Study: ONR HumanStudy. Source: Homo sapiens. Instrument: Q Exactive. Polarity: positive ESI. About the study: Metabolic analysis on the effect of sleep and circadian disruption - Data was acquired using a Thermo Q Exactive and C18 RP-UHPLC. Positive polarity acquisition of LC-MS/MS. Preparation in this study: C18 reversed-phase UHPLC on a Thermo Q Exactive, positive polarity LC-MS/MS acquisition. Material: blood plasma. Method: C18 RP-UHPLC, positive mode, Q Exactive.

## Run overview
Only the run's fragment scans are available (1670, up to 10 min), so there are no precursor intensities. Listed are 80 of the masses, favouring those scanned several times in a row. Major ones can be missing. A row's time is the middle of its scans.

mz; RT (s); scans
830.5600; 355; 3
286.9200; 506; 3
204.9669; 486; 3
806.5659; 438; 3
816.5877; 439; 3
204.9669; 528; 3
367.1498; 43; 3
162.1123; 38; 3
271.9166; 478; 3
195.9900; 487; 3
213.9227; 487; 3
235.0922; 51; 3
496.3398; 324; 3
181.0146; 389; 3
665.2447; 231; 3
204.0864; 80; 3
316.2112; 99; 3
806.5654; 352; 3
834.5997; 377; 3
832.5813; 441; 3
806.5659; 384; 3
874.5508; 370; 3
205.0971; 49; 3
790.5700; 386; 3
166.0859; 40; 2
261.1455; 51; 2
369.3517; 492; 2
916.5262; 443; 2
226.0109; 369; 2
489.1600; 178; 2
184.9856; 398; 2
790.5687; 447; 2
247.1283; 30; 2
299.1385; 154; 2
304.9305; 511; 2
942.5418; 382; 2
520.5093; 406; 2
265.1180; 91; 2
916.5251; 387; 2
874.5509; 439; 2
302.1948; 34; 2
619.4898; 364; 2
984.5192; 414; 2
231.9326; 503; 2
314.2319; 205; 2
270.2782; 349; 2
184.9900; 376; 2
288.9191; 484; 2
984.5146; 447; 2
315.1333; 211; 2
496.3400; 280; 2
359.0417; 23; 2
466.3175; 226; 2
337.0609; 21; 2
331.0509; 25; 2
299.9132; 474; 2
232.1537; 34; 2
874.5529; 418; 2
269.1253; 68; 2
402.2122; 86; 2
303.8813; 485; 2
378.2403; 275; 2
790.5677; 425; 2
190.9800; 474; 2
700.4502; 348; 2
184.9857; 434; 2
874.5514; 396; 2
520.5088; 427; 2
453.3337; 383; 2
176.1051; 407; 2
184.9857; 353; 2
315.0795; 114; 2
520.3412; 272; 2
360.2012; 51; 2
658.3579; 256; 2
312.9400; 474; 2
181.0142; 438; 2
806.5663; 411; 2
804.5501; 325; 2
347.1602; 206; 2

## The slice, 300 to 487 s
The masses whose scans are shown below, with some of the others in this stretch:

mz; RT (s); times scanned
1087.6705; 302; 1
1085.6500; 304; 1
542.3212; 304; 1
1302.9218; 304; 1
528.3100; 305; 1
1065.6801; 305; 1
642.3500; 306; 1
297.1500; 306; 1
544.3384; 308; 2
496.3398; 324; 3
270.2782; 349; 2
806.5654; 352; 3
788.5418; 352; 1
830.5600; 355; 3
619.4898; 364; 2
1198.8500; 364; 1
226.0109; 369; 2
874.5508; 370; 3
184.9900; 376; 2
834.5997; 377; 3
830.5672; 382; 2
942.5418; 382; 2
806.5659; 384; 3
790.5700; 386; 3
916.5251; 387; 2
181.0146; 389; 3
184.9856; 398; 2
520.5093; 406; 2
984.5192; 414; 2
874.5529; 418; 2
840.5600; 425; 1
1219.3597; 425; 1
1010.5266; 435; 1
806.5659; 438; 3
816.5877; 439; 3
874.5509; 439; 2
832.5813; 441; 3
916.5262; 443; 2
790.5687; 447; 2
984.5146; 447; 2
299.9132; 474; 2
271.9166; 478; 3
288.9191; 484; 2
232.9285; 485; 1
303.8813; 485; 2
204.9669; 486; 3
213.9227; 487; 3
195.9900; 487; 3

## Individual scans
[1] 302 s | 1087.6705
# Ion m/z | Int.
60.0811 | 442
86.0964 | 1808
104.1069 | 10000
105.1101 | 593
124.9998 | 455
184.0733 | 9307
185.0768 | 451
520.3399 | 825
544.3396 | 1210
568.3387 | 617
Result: Ion formula probably C56H101N2O14P2+. Estimated probability 0.59.
Fragment ions:
- 60.0811 C3H10N+
- 86.0964 C5H12N+
- 104.1069 C5H14NO+
- 124.9998 C2H6O4P+
- 184.0733 C5H15NO4P+

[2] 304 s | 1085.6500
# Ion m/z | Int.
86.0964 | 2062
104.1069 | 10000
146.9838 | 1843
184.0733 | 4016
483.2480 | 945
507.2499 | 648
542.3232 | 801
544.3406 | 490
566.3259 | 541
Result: Ion formula probably C54H100N2NaO14P2+. Estimated probability 0.64.
Fragment ions:
- 86.0964 C5H12N+
- 104.1069 C5H14NO+

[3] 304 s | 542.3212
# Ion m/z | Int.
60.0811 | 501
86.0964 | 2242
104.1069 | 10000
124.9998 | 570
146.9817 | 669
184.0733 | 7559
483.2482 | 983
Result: Probably LPC 20:5, C28H48NO7P, as [M+H]+. Estimated probability 0.80.
Fragment ions:
- 60.0811 C3H10N+
- 86.0964 C5H12N+
- 104.1069 C5H14NO+
- 124.9998 C2H6O4P+
- 184.0733 C5H15NO4P+
- 483.2482 C25H40O7P+

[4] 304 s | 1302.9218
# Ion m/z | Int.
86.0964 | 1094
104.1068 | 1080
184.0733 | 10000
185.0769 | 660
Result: Small ions: 104.1068 C5H14NO+, 86.0964 C5H12N+.

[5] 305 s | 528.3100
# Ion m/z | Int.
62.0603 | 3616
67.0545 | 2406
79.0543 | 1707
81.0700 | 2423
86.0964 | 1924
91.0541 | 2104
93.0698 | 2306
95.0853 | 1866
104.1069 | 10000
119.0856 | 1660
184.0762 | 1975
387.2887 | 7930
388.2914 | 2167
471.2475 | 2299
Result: Ion formula probably C27H47NO7P+. Estimated probability 0.65.
Fragment ions:
- 62.0603 C2H8NO+
- 67.0545 C5H7+
- 79.0543 C6H7+
- 81.0700 C6H9+
- 86.0964 C5H12N+
- 91.0541 C7H7+
- 93.0698 C7H9+
- 95.0853 C7H11+
- 104.1069 C5H14NO+
- 119.0856 C9H11+
- 184.0762 C12H10NO+
- 387.2887 C25H39O3+
- 471.2475 C24H40O7P+

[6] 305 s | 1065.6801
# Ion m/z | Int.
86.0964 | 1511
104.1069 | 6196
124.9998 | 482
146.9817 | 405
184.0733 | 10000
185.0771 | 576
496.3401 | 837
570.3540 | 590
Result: Probably LPC 18:1, C26H52NO7P, as [2M+Na]+. This ion alone may not settle the call. Estimated probability 0.86.
Fragment ions:
- 86.0964 C5H12N+
- 104.1069 C5H14NO+
- 146.9817 C2H5NaO4P+

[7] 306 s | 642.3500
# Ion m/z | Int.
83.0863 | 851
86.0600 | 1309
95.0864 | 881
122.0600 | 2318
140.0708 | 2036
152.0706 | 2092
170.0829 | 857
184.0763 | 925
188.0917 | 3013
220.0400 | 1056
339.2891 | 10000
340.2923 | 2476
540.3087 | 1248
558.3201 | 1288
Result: Small ions: 95.0864 C7H11+, 86.0600 C4H8NO+, 83.0863 C6H11+.

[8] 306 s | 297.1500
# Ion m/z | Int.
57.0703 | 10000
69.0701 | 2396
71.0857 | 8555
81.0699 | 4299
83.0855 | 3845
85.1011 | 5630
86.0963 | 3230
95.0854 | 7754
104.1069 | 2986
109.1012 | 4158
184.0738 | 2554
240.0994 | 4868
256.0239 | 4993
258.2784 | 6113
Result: Small ions: 109.1012 C8H13+, 95.0854 C7H11+, 86.0963 C5H12N+, 85.1011 C6H13+, 83.0855 C6H11+, 81.0699 C6H9+, 71.0857 C5H11+, 69.0701 C5H9+, 57.0703 C4H9+.

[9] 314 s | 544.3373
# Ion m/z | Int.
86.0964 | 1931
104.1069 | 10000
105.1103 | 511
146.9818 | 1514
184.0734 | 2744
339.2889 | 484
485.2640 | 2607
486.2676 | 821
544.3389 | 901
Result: Appears at about the same time as scan 6, and the two masses fit one molecule, C26H52NO7P, as [2M+Na]+ there and [M+Na]+ here. [M+Na]+ of LPC 18:1, C26H52NO7P; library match, given at the level the spectrum supports.
Fragment ions:
- 86.0964 C5H12N+
- 104.1069 C5H14NO+
- 146.9818 C2H5NaO4P+
- 485.2640 C23H43NaO7P+
- 544.3389 precursor

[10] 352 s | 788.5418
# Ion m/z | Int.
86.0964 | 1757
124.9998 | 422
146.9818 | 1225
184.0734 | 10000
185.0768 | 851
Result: Probably PS 36:2, C42H78NO10P, as [M+H]+. Estimated probability 0.86.
Fragment ions:
- 86.0964 C5H12N+
- 124.9998 C2H6O4P+
- 184.0734 C5H15NO4P+

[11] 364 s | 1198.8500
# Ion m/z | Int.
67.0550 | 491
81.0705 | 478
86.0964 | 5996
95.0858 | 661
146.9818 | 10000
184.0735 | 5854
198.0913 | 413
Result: Small ions: 95.0858 C7H11+, 86.0964 C5H12N+.

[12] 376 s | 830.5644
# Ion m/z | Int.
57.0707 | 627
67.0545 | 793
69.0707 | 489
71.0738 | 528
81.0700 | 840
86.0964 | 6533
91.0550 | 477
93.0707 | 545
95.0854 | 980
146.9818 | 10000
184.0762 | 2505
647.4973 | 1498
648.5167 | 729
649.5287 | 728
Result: C46H82NNaO8P+; most likely C46H82NO8P as [M+Na]+. No structure assigned. Estimated probability 0.89.
Fragment ions:
- 57.0707 C4H9+
- 67.0545 C5H7+
- 69.0707 C5H9+
- 81.0700 C6H9+
- 86.0964 C5H12N+
- 91.0550 C7H7+
- 93.0707 C7H9+
- 95.0854 C7H11+
- 146.9818 C2H5NaO4P+
- 184.0762 C12H10NO+

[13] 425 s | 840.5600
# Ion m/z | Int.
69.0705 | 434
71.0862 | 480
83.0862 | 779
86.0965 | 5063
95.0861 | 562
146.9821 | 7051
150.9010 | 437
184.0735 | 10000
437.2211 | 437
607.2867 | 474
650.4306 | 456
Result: Small ions: 95.0861 C7H11+, 86.0965 C5H12N+, 83.0862 C6H11+.

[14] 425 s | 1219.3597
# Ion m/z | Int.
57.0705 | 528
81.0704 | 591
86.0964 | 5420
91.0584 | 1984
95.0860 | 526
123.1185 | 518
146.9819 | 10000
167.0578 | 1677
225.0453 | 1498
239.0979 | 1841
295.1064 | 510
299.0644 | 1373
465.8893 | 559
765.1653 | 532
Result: Small ions: 95.0860 C7H11+, 86.0964 C5H12N+, 81.0704 C6H9+, 57.0705 C4H9+. Possible markers: 86.0964 (leucine or isoleucine immonium).

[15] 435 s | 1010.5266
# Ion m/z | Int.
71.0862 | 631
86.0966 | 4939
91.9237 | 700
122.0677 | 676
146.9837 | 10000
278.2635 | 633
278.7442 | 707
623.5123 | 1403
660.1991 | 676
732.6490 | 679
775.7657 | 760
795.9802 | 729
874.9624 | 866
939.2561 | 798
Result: Small ions: 86.0966 C5H12N+, 71.0862 C5H11+. Possible markers: 86.0966 (leucine or isoleucine immonium).

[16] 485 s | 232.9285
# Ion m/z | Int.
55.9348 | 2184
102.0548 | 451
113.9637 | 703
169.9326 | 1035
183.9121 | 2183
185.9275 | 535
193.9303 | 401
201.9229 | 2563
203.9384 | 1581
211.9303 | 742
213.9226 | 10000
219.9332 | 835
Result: Reads as inorganic or metal-containing ion. Estimated probability 0.80.

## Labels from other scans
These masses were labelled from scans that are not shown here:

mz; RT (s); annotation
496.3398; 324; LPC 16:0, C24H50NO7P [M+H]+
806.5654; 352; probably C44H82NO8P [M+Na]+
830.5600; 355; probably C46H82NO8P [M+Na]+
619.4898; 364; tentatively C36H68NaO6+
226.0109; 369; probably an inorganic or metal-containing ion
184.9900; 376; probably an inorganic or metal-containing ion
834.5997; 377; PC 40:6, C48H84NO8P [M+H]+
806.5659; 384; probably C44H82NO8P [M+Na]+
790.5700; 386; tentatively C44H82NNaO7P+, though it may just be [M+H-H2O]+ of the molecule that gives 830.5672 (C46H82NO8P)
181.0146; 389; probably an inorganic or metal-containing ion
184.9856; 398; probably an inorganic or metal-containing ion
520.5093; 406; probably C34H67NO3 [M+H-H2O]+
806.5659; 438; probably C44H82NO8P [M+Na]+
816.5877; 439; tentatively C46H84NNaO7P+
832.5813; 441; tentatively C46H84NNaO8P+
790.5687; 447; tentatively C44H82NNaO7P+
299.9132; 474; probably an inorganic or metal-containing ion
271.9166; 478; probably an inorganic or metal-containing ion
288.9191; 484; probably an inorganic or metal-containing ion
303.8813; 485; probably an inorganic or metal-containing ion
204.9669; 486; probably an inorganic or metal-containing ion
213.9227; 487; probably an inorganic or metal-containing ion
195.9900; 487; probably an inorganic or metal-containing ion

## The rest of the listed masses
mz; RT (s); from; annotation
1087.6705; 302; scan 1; tentatively C56H101N2O14P2+
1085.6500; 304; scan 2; tentatively C54H100N2NaO14P2+
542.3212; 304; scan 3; likely LPC 20:5, C28H48NO7P [M+H]+
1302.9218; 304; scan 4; no label
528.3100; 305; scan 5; tentatively C27H47NO7P+
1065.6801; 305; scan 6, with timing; probably [2M+Na]+ of the molecule that gives 544.3384 (putatively LPC 18:1)
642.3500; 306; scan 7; no label
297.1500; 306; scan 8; no label
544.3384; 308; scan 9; putatively LPC 18:1, C26H52NO7P [M+Na]+
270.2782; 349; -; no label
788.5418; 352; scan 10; likely PS 36:2, C42H78NO10P [M+H]+
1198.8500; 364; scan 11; no label
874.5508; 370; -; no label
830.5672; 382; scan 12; probably C46H82NO8P [M+Na]+
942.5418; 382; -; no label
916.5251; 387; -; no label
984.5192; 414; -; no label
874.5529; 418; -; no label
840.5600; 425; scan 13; no label
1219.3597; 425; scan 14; no label
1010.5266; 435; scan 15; no label
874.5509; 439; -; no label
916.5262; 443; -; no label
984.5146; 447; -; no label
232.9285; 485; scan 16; probably an inorganic or metal-containing ion

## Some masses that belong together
- At 308 s, 2 masses probably come from one molecule, putatively LPC 18:1 (C26H52NO7P): 544.3384 [M+Na]+ and 1065.6801 [2M+Na]+.